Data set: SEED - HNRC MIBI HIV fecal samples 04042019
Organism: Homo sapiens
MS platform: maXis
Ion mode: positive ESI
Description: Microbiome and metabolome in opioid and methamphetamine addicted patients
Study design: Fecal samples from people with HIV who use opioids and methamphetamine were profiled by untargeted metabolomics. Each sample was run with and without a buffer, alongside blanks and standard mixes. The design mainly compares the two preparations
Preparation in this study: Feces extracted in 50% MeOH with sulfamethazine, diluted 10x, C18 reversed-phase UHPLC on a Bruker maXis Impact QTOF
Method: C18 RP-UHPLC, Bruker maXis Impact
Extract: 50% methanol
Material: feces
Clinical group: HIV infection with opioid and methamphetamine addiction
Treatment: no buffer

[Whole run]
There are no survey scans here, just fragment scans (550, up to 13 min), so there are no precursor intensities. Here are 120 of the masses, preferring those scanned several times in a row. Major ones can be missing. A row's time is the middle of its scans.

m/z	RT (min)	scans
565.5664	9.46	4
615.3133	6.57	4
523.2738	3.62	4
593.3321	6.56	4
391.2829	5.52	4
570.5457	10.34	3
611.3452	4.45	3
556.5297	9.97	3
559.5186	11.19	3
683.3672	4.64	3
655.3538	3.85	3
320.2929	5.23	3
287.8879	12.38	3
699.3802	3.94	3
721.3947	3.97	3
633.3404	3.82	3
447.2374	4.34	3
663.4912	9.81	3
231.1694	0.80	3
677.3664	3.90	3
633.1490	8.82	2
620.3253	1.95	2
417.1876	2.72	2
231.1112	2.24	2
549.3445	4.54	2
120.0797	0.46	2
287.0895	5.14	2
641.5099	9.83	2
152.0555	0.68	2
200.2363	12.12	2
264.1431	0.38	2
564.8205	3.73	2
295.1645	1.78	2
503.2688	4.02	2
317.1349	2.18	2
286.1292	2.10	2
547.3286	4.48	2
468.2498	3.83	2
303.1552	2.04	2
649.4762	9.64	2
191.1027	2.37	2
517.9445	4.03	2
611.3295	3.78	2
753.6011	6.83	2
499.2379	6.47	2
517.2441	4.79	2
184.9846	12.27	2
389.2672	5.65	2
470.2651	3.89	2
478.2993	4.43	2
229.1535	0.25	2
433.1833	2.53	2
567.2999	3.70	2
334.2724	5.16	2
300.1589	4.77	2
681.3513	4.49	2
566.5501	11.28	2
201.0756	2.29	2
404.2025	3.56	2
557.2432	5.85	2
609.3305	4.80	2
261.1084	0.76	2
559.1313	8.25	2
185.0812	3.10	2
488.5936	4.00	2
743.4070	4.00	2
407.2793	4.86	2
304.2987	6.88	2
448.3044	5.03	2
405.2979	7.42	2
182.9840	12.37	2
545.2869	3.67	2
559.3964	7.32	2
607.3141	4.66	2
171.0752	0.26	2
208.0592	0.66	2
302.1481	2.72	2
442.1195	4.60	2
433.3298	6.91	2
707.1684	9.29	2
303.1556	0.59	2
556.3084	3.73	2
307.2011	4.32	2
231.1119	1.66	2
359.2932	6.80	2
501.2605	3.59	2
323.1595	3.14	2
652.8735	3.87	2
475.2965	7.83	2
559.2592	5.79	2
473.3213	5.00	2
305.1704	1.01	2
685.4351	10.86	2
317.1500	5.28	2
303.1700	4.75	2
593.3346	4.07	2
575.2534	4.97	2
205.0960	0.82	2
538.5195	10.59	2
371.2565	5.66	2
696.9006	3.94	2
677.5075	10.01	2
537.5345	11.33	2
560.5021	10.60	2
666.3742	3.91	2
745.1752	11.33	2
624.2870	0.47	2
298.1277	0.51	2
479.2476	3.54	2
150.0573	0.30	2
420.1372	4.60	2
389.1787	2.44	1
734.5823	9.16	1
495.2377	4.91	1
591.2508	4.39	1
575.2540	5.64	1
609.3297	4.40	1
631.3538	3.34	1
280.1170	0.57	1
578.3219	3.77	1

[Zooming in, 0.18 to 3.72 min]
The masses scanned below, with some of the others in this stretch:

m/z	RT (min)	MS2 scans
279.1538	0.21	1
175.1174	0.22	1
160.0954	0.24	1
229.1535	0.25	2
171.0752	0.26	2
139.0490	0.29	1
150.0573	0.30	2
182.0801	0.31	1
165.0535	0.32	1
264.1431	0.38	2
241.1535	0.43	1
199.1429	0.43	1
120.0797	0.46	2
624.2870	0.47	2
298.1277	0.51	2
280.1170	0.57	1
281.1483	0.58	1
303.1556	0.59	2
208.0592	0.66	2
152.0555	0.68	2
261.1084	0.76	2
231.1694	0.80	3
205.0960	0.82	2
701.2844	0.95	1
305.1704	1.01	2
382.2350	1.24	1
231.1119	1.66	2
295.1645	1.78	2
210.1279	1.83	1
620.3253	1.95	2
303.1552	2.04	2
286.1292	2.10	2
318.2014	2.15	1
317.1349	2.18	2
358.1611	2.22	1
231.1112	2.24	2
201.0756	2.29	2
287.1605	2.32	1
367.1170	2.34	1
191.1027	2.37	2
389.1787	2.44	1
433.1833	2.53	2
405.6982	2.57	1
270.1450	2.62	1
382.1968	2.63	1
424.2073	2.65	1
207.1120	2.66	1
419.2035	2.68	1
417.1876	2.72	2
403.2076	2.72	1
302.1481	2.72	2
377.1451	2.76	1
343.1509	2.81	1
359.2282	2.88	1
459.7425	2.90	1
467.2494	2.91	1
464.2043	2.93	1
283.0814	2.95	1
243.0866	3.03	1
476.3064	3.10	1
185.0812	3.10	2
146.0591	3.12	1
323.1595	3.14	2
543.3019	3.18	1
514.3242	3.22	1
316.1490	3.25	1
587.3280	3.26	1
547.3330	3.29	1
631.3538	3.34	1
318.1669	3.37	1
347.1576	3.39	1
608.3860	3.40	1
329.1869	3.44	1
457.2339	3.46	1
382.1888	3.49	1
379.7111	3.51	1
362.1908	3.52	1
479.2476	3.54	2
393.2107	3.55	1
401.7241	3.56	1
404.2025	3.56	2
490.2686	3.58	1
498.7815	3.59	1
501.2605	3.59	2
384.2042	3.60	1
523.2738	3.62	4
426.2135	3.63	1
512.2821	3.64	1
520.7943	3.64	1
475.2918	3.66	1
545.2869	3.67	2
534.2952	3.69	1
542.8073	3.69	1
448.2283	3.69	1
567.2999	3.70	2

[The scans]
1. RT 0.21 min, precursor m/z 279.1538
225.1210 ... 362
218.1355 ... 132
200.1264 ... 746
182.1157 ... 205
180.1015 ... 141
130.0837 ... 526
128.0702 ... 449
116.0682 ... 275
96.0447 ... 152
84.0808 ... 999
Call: Likely formula C11H22N2O6 ([M+H]+, ion C11H23N2O6+). Class: Carboxylic acids and derivatives.
Candidates for C11H22N2O6 [M+H]+, with the chance of each: 0.25 NC(CCCCNCC(=O)C(O)C(O)CO)C(=O)O; 0.07 NC(CCCCNCC1(O)OCC(O)C1O)C(=O)O; 0.68 none of these
Fragment ions: 84.0808 = C5H10N+; 96.0447 = C5H6NO+; 116.0682 = C5H10NO2+; 128.0702 = C6H10NO2+; 130.0837 = C6H12NO2+; 180.1015 = C10H14NO2+; 182.1157 = C10H16NO2+; 200.1264 = C10H18NO3+ (loss of CH5NO3); 218.1355 = C10H20NO4+ (loss of CH3NO2); 225.1210 = C11H17N2O3+ (loss of 3 H2O)

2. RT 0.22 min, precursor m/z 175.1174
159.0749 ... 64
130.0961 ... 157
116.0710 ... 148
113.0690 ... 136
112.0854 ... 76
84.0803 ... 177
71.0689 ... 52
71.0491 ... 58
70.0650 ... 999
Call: Likely Arginine, NC(N)=NCCCC(N)C(=O)O (C6H14N4O2, [M+H]+). Class: Carboxylic acids and derivatives.
Candidates for C6H14N4O2 [M+H]+, with the chance of each: 0.83 Arginine, NC(N)=NCCCC(N)C(=O)O; 0.17 none of these
Fragment ions: 70.0650 = C4H8N+; 71.0491 = C4H7O+; 84.0803 = C5H10N+ (loss of CH5N3O2); 112.0854 = C5H10N3+ (loss of CH5NO2); 113.0690 = C5H9N2O+ (loss of CH6N2O); 116.0710 = C5H10NO2+ (loss of CH5N3); 130.0961 = C5H12N3O+ (loss of CH3NO)

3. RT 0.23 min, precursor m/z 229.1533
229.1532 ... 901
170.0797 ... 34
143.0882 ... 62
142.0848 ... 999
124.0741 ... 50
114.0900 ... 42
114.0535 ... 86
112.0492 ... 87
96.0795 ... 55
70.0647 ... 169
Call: Tentatively Tmap, CC(C(=O)N1CCCC1C(=O)[O-])[N+](C)(C)C (C11H21N2O3, [M]+).
Candidates, with the chance of each: 0.68 Tmap, CC(C(=O)N1CCCC1C(=O)[O-])[N+](C)(C)C as [M]+; 0.03 C[N+](C)(C)CCC(=O)N1CCCC1C(=O)O as [M]+ (in silico); 0.29 none of these
Fragment ions: 70.0647 = C4H8N+; 96.0795 = C6H10N+; 114.0535 = C5H8NO2+; 114.0900 = C6H12NO+; 124.0741 = C7H10NO+; 142.0848 = C7H12NO2+ (loss of C4H9NO); 229.1532 = C11H21N2O3+ (precursor)

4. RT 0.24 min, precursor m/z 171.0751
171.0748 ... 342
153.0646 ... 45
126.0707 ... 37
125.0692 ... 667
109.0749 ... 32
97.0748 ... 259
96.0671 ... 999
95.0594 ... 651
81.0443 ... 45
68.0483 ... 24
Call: Tentatively 1-methyl-5-imidazolelactic acid, Cn1cncc1CC(O)C(=O)O (C7H10N2O3, [M+H]+). Class: Azoles.
Candidates for C7H10N2O3 [M+H]+, with the chance of each: 0.63 1-methyl-5-imidazolelactic acid, Cn1cncc1CC(O)C(=O)O; 0.07 2-hydroxy-3-(1-methylimidazol-4-yl)propanoic acid, Cn1cnc(CC(O)C(=O)O)c1; 0.30 none of these
Fragment ions: 81.0443 = C4H5N2+ (loss of C3H6O3); 95.0594 = C5H7N2+ (loss of C2H4O3); 97.0748 = C5H9N2+ (loss of C2H2O3); 125.0692 = C6H9N2O+ (loss of CH2O2); 153.0646 = C7H9N2O2+ (loss of H2O); 171.0748 = C7H11N2O3+ (precursor)

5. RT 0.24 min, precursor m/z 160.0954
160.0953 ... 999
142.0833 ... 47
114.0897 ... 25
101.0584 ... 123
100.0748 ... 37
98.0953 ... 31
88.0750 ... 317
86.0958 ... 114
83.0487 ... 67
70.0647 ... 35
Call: Likely formula C7H13NO3 ([M+H]+, ion C7H14NO3+).
Fragment ions: 70.0647 = C4H8N+ (loss of C3H6O3); 83.0487 = C5H7O+ (loss of C2H7NO2); 86.0958 = C5H12N+ (loss of C2H2O3); 88.0750 = C4H10NO+ (loss of C3H4O2); 98.0953 = C6H12N+ (loss of CH2O3); 100.0748 = C5H10NO+ (loss of C2H4O2); 101.0584 = C5H9O2+ (loss of C2H5NO); 114.0897 = C6H12NO+ (loss of CH2O2); 160.0953 = C7H14NO3+ (precursor)

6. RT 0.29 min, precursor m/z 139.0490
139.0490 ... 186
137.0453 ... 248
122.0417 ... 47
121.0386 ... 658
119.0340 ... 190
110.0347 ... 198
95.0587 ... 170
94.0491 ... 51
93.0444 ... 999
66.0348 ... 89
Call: [M+H]+ of C6H6N2O2. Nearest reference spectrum Urocanic acid, OC(=O)C=Cc1c[nH]cn1; the fit is partial, so an isomer is as likely. (Organoheterocyclic compounds > Azoles).
Fragment ions: 66.0348 = C4H4N+ (loss of C2H3NO2); 93.0444 = C5H5N2+ (loss of CH2O2); 95.0587 = C5H7N2+ (loss of CO2); 121.0386 = C6H5N2O+ (loss of H2O)

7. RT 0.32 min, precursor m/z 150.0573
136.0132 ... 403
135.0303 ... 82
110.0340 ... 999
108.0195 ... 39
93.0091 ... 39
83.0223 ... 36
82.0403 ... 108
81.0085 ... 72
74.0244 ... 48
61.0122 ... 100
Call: Best ion formula, uncertain: C5H12NO2S+. Much of the strong signal is not assigned to this ion.

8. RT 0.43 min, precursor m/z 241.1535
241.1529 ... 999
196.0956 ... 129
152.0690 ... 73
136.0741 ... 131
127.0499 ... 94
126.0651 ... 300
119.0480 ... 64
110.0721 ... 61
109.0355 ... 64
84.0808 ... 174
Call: The ion is C12H21N2O3+. Class: Carboxylic acids and derivatives. A better scan would help confirm this.
Fragment ions: 84.0808 = C5H10N+; 119.0480 = C8H7O+; 127.0499 = C5H7N2O2+; 136.0741 = C8H10NO+; 152.0690 = C8H10NO2+ (loss of C4H11NO); 196.0956 = C10H14NO3+ (loss of C2H7N); 241.1529 = C12H21N2O3+ (precursor)

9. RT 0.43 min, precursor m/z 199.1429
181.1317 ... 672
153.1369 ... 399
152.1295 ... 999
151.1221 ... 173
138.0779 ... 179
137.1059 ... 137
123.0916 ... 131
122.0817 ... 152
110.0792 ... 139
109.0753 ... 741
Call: Best ion formula, uncertain: C10H19N2O2+.
Fragment ions: 109.0753 = C6H9N2+ (loss of C4H10O2); 123.0916 = C7H11N2+ (loss of C3H8O2); 137.1059 = C8H13N2+ (loss of C2H6O2); 151.1221 = C9H15N2+ (loss of CH4O2); 153.1369 = C9H17N2+ (loss of CH2O2); 181.1317 = C10H17N2O+ (loss of H2O)

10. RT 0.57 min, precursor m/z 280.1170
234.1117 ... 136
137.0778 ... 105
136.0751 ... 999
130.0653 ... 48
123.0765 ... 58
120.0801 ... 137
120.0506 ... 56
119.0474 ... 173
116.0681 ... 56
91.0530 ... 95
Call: Likely formula C14H17NO5 ([M+H]+, ion C14H18NO5+). Class: Carboxylic acids and derivatives.
Candidates for C14H17NO5 [M+H]+, with the chance of each: 0.04 CC(=O)CCC(=O)NC(Cc1ccc(O)cc1)C(=O)O (in silico); 0.04 CC(C)C(=O)C(=O)NC(Cc1ccc(O)cc1)C(=O)O (in silico); 0.03 CCCC(=O)C(=O)NC(Cc1ccc(O)cc1)C(=O)O (in silico); 0.89 none of these
Fragment ions: 91.0530 = C7H7+; 116.0681 = C5H10NO2+; 119.0474 = C8H7O+; 120.0801 = C8H10N+; 130.0653 = C9H8N+; 136.0751 = C8H10NO+; 234.1117 = C13H16NO3+ (loss of CH2O2)

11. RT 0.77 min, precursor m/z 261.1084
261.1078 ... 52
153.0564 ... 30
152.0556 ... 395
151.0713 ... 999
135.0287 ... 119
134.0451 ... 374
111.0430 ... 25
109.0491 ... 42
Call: Likely formula C11H12N6O2 ([M+H]+, ion C11H13N6O2+).
Candidates for C11H12N6O2 [M+H]+, with the chance of each: 0.19 Nc1nc(N)c2ncn(C3C=CC(C(=O)O)C3)c2n1 (in silico); 0.81 none of these
Fragment ions: 109.0491 = C4H5N4+; 134.0451 = C5H4N5+; 135.0287 = C5H3N4O+; 152.0556 = C5H6N5O+; 261.1078 = C11H13N6O2+ (precursor)

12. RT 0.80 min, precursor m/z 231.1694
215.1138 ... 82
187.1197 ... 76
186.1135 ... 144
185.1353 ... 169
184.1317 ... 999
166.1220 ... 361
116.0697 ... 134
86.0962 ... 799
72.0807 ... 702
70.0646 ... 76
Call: Likely formula C11H22N2O3 ([M+H]+, ion C11H23N2O3+). Class: Carboxylic acids and derivatives. A better scan would help confirm this.
Fragment ions: 70.0646 = C4H8N+; 72.0807 = C4H10N+; 86.0962 = C5H12N+; 116.0697 = C5H10NO2+; 166.1220 = C10H16NO+; 184.1317 = C10H18NO2+ (loss of CH5NO)

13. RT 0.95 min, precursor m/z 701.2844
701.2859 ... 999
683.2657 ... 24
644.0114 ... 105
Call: Best ion formula, uncertain: C27H50NaO19+. Another ion of the same compound would help confirm this.

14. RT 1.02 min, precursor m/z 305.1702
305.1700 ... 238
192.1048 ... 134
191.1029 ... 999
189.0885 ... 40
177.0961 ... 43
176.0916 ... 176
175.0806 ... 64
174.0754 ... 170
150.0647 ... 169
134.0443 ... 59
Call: Best ion formula, uncertain: C14H21N6O2+.
Candidates for C14H20N6O2 [M+H]+, with the chance of each: 0.10 Nc1nc(NC2CC2)c2ncn(C3CC(O)C(CO)C3)c2n1; 0.04 Nc1nc(NC2CC2)c2ncn(C3CC(CO)CC3O)c2n1; 0.86 none of these
Fragment ions: 134.0443 = C5H4N5+; 150.0647 = C7H8N3O+; 174.0754 = C8H8N5+; 176.0916 = C8H10N5+; 191.1029 = C8H11N6+; 305.1700 = C14H21N6O2+ (precursor)

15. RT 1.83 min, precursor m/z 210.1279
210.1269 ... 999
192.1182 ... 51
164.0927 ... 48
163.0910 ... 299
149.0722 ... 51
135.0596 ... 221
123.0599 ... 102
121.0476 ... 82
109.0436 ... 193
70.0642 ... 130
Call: Tentatively [(3S,4R)-4-(4-fluorophenyl)piperidin-3-yl]methanol, OCC1CNCCC1c1ccc(F)cc1 (C12H16FNO, [M+H]+).
Candidates for C12H16FNO [M+H]+, with the chance of each: 0.55 [(3S,4R)-4-(4-fluorophenyl)piperidin-3-yl]methanol, OCC1CNCCC1c1ccc(F)cc1; 0.45 none of these
Fragment ions: 70.0642 = C4H8N+; 109.0436 = C7H6F+; 123.0599 = C8H8F+ (loss of C4H9NO); 135.0596 = C9H8F+ (loss of C3H9NO); 163.0910 = C11H12F+ (loss of CH5NO); 192.1182 = C12H15FN+ (loss of H2O); 210.1269 = C12H17FNO+ (precursor)

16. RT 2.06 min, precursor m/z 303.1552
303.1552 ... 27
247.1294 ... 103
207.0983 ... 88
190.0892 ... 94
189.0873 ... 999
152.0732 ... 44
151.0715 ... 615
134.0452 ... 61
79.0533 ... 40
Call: Likely formula C14H18N6O2 ([M+H]+, ion C14H19N6O2+). Class: Nucleoside and nucleotide analogues.
Fragment ions: 134.0452 = C5H4N5+; 189.0873 = C8H9N6+; 207.0983 = C8H11N6O+ (loss of C6H8O); 247.1294 = C11H15N6O+ (loss of C3H4O); 303.1552 = C14H19N6O2+ (precursor)

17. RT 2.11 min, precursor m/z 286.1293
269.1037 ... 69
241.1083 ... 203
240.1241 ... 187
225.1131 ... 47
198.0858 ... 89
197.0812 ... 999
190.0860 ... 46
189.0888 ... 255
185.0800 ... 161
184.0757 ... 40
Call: Best ion formula, uncertain: C14H16N5O2+. Another ion of the same compound would help confirm this.
Fragment ions: 185.0800 = C10H9N4+; 190.0860 = C11H12NO2+ (loss of C3H4N4); 197.0812 = C11H9N4+ (loss of C3H7NO2); 225.1131 = C13H13N4+ (loss of CH3NO2); 240.1241 = C13H14N5+ (loss of CH2O2); 241.1083 = C13H13N4O+ (loss of CH3NO); 269.1037 = C14H13N4O2+ (loss of NH3)

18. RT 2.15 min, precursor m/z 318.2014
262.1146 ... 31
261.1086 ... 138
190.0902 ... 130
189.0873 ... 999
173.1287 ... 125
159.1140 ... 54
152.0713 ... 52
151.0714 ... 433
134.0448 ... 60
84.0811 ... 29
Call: Likely formula C14H27N3O5 ([M+H]+, ion C14H28N3O5+). A better scan would help confirm this.
Fragment ions: 134.0448 = C4H8NO4+; 151.0714 = C4H11N2O4+; 159.1140 = C12H15+; 173.1287 = C8H17N2O2+; 189.0873 = C7H13N2O4+

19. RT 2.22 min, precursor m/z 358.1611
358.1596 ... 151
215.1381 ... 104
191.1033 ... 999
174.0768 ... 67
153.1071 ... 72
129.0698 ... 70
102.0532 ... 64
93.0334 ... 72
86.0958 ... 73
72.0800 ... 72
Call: By mass alone: 102.0532 C4H8NO2+, 86.0958 C5H12N+, 72.0800 C4H10N+.

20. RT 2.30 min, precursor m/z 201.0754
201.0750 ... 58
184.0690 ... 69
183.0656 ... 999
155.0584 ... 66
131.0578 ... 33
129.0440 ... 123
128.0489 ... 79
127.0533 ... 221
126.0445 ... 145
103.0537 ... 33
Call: Likely formula C10H8N4O ([M+H]+, ion C10H9N4O+).
Candidates for C10H8N4O [M+H]+, with the chance of each: 0.42 OCc1nnc2c3ccccc3cnn12; 0.05 OCc1nc2c3ccccc3ncn2n1 (in silico); 0.53 none of these
Fragment ions: 128.0489 = C9H6N+ (loss of CH3N3O); 129.0440 = C8H5N2+ (loss of C2H4N2O); 183.0656 = C10H7N4+ (loss of H2O); 201.0750 = C10H9N4O+ (precursor)

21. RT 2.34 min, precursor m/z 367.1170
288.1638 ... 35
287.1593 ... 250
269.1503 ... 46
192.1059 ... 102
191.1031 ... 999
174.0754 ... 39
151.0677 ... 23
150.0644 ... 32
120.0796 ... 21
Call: Likely formula C14H18N6O4S ([M+H]+, ion C14H19N6O4S+).
Candidates for C14H18N6O4S [M+H]+, with the chance of each: 0.20 Nc1nc(NC2CC2)c2ncn(C3C=CC(COS(=O)(=O)O)C3)c2n1 (in silico); 0.80 none of these
Fragment ions: 269.1503 = C14H17N6+ (loss of H2O4S); 287.1593 = C14H19N6O+ (loss of SO3)

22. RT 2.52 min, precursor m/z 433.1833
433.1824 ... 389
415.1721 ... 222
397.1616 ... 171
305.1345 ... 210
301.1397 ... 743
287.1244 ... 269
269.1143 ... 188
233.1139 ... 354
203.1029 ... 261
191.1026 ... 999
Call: Best ion formula, uncertain: C23H29O8+. Another ion of the same compound would help confirm this.
Fragment ions: 233.1139 = C14H17O3+; 269.1143 = C17H17O3+; 287.1244 = C17H19O4+; 301.1397 = C18H21O4+; 305.1345 = C17H21O5+; 397.1616 = C23H25O6+ (loss of 2 H2O); 415.1721 = C23H27O7+ (loss of H2O); 433.1824 = C23H29O8+ (precursor)

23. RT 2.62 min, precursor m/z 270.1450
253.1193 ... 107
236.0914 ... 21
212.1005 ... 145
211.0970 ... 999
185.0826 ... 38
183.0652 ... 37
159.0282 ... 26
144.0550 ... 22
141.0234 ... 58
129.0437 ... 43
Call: The ion is C15H21NNaO2+. Another ion of the same compound would help confirm this.
Fragment ions: 253.1193 = C15H18NaO2+ (loss of NH3)

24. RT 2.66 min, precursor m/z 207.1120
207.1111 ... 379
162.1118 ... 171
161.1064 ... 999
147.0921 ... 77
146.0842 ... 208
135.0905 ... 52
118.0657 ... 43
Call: Likely formula C11H14N2O2 ([M+H]+, ion C11H15N2O2+).
Fragment ions: 118.0657 = C8H8N+ (loss of C3H7NO2); 135.0905 = C8H11N2+ (loss of C3H4O2); 147.0921 = C9H11N2+ (loss of C2H4O2); 161.1064 = C10H13N2+ (loss of CH2O2); 207.1111 = C11H15N2O2+ (precursor)

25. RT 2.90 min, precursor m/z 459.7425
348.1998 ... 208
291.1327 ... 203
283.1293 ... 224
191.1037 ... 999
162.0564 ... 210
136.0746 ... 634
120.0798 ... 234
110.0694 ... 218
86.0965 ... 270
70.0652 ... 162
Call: By mass alone: 86.0965 C5H12N+, 70.0652 C4H8N+.

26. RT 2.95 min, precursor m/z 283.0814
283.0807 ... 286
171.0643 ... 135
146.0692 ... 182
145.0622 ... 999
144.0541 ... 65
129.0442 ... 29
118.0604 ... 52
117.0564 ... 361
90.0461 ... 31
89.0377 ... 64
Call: Formula candidates: C14H11N4O3+, score 0.71. If right, neutral C14H10N4O3, [M+H]+. Under C14H11N4O3+: assigned product ions: 171.0643 C9H7N4+, 146.0692 C8H8N3+, 144.0541 C8H6N3+, 89.0377 C7H5+.

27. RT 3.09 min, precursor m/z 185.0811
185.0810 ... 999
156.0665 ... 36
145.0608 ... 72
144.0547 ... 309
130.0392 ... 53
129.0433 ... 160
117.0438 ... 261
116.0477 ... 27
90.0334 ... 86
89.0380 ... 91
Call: The ion is C10H9N4+. Class: Diazanaphthalenes.
Fragment ions: 89.0380 = C7H5+ (loss of C3H4N4); 90.0334 = C6H4N+ (loss of C4H5N3); 116.0477 = C8H6N+ (loss of C2H3N3); 117.0438 = C7H5N2+ (loss of C3H4N2); 129.0433 = C8H5N2+ (loss of C2H4N2); 130.0392 = C7H4N3+ (loss of C3H5N); 144.0547 = C8H6N3+ (loss of C2H3N); 185.0810 = C10H9N4+ (precursor)

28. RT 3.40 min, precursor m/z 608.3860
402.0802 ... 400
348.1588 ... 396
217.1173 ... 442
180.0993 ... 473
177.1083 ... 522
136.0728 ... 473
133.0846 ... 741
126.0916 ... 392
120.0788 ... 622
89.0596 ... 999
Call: Best ion formula, uncertain: C26H58NO14+.
Fragment ions: 89.0596 = C4H9O2+; 133.0846 = C6H13O3+; 180.0993 = C10H14NO2+

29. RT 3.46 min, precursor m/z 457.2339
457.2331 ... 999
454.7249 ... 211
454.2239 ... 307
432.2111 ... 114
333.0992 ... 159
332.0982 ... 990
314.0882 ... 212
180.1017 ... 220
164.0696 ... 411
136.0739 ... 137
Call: No confident match or formula.

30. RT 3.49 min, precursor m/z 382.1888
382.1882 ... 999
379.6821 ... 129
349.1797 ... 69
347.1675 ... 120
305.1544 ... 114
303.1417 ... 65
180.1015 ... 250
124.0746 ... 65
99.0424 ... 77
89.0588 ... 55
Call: By mass alone: 89.0588 C4H9O2+.

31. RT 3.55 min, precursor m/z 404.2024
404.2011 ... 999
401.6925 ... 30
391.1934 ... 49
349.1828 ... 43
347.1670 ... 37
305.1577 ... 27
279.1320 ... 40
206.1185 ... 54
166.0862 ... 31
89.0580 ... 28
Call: Best ion formula, uncertain: C20H31NNaO6+. Another ion of the same compound would help confirm this.
Fragment ions: 89.0580 = C4H9O2+; 166.0862 = C9H12NO2+

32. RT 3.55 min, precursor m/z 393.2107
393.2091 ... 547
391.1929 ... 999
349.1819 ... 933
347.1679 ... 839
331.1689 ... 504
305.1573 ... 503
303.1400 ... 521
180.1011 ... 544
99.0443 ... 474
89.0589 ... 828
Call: Precursor loses C2H6O to 347.1679. By mass alone: 89.0589 C4H9O2+. Formula candidates: C19H29N4O5+, score 0.14.

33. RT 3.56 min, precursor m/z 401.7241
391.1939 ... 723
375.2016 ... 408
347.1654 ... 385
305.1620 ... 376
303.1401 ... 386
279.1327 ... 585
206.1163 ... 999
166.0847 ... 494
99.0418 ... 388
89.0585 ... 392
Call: By mass alone: 89.0585 C4H9O2+.

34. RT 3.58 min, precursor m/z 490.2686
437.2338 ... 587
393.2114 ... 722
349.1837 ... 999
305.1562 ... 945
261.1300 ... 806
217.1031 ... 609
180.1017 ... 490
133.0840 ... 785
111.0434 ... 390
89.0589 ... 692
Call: By mass alone: 89.0589 C4H9O2+.

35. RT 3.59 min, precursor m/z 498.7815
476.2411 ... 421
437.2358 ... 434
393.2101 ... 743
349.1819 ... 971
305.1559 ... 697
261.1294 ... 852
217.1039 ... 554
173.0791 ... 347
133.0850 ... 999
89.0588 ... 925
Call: By mass alone: 89.0588 C4H9O2+.

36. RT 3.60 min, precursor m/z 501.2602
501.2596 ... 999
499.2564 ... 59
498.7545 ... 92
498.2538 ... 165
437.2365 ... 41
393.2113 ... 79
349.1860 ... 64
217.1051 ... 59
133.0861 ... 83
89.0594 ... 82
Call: By mass alone: 89.0594 C4H9O2+.

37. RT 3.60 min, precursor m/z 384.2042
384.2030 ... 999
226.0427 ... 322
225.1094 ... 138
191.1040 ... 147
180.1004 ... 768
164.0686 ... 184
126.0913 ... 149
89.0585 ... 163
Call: Best ion formula, uncertain: C23H27N3NaO+. A better scan would help confirm this.

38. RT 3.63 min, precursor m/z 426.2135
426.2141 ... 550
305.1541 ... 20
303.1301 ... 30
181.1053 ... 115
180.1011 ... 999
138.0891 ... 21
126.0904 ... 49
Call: Likely formula C22H27N5O4 ([M+H]+, ion C22H28N5O4+). A better scan would help confirm this.
Fragment ions: 126.0904 = C7H12NO+; 180.1011 = C10H14NO2+; 426.2141 = C22H28N5O4+ (precursor)

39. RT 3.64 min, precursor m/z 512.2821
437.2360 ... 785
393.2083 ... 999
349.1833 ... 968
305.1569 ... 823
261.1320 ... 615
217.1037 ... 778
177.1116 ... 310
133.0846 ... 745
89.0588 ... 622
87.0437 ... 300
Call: By mass alone: 89.0588 C4H9O2+, 87.0437 C4H7O2+. Formula candidates: C26H42NO9+, score 0.27.

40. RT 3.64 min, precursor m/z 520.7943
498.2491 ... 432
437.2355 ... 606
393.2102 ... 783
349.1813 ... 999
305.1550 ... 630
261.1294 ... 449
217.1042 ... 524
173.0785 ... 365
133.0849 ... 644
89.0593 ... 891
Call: By mass alone: 89.0593 C4H9O2+.

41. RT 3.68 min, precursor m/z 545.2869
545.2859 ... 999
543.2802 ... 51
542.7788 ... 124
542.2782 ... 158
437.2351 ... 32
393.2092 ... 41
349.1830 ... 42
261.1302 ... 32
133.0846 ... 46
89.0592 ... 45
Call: By mass alone: 89.0592 C4H9O2+.

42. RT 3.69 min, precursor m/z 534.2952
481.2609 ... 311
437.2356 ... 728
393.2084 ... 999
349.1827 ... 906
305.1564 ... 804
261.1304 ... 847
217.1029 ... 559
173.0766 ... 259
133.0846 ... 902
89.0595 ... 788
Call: By mass alone: 89.0595 C4H9O2+.

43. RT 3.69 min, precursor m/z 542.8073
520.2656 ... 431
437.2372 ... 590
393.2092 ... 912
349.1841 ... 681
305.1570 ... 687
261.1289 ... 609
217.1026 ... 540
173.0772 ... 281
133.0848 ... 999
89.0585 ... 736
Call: By mass alone: 89.0585 C4H9O2+.

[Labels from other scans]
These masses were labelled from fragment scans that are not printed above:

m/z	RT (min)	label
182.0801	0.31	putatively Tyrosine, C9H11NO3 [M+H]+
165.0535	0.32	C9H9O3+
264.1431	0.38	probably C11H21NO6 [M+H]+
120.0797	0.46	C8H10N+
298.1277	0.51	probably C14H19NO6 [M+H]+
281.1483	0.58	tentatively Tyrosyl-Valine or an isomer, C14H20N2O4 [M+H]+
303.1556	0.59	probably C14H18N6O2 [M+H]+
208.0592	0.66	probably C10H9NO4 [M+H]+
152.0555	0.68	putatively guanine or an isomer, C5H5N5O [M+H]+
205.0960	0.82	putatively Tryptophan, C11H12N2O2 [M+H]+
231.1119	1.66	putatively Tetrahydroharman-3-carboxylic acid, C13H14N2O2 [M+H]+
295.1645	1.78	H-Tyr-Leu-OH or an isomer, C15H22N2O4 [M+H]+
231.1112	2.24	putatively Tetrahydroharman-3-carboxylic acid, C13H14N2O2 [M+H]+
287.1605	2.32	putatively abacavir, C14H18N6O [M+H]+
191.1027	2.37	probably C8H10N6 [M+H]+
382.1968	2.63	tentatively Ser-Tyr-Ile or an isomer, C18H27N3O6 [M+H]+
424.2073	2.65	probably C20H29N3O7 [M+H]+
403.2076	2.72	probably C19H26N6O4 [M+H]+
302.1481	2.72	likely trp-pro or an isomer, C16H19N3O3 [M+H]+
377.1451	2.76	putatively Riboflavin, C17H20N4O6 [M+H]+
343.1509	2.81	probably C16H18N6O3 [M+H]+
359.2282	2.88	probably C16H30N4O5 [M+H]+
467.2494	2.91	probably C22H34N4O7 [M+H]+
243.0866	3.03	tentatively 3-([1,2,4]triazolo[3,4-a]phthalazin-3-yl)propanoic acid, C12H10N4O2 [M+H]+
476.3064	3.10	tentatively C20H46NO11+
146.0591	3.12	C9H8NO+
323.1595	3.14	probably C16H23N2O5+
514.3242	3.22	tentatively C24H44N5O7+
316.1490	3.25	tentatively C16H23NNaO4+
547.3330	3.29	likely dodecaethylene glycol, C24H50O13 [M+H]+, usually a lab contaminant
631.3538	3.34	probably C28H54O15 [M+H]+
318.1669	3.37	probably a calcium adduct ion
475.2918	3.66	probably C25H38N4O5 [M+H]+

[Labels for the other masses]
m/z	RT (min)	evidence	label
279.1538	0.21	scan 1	probably C11H22N2O6 [M+H]+
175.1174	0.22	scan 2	likely Arginine, C6H14N4O2 [M+H]+
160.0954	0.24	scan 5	probably C7H13NO3 [M+H]+
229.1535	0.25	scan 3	tentatively Tmap, C11H21N2O3 [M]+
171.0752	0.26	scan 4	tentatively 1-methyl-5-imidazolelactic acid, C7H10N2O3 [M+H]+
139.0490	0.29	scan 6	tentatively Urocanic acid or an isomer, C6H6N2O2 [M+H]+
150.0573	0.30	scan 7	tentatively C5H12NO2S+ (the spectrum may be mixed)
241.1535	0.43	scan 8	probably C12H21N2O3+
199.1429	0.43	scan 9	tentatively C10H19N2O2+
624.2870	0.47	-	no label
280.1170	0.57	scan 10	probably C14H17NO5 [M+H]+
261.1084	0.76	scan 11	probably C11H12N6O2 [M+H]+
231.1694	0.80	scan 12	probably C11H22N2O3 [M+H]+
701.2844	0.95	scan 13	tentatively C27H50NaO19+
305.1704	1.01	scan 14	tentatively C14H21N6O2+
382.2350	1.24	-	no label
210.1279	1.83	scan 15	tentatively [(3S,4R)-4-(4-fluorophenyl)piperidin-3-yl]methanol, C12H16FNO [M+H]+
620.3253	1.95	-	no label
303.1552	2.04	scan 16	probably C14H18N6O2 [M+H]+
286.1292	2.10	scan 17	tentatively C14H16N5O2+
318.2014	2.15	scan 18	probably C14H27N3O5 [M+H]+
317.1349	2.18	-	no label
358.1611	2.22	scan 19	no label
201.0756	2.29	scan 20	probably C10H8N4O [M+H]+
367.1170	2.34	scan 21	probably C14H18N6O4S [M+H]+
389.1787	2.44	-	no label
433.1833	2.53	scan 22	tentatively C23H29O8+
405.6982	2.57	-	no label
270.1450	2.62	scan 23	probably C15H21NNaO2+
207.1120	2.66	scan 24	probably C11H14N2O2 [M+H]+
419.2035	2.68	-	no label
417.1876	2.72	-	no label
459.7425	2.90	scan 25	no label
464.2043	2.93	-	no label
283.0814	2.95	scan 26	no label
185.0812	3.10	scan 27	C10H9N4+
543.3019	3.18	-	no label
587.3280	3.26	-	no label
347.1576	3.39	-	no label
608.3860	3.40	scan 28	tentatively C26H58NO14+
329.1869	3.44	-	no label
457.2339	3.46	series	probably an ethoxylated polymer, one of a series 44.026 Da apart in neutral mass
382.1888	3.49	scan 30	no label
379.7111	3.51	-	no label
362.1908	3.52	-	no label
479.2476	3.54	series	probably an ethoxylated polymer, one of a series 44.026 Da apart in neutral mass
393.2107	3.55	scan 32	no label
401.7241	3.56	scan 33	no label
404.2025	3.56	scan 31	tentatively C20H31NNaO6+
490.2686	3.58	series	probably an ethoxylated polymer, one of a series 44.026 Da apart in neutral mass
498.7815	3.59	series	probably an ethoxylated polymer, one of a series 44.026 Da apart in neutral mass
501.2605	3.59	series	probably an ethoxylated polymer, one of a series 44.026 Da apart in neutral mass
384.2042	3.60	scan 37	tentatively C23H27N3NaO+
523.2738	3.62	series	probably an ethoxylated polymer, one of a series 44.026 Da apart in neutral mass
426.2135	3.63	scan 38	probably C22H27N5O4 [M+H]+
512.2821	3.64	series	probably an ethoxylated polymer, one of a series 44.026 Da apart in neutral mass
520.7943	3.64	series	probably an ethoxylated polymer, one of a series 44.026 Da apart in neutral mass
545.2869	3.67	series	probably an ethoxylated polymer, one of a series 44.026 Da apart in neutral mass
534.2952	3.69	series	probably an ethoxylated polymer, one of a series 44.026 Da apart in neutral mass
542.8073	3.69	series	probably an ethoxylated polymer, one of a series 44.026 Da apart in neutral mass
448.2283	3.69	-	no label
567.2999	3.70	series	probably an ethoxylated polymer, one of a series 44.026 Da apart in neutral mass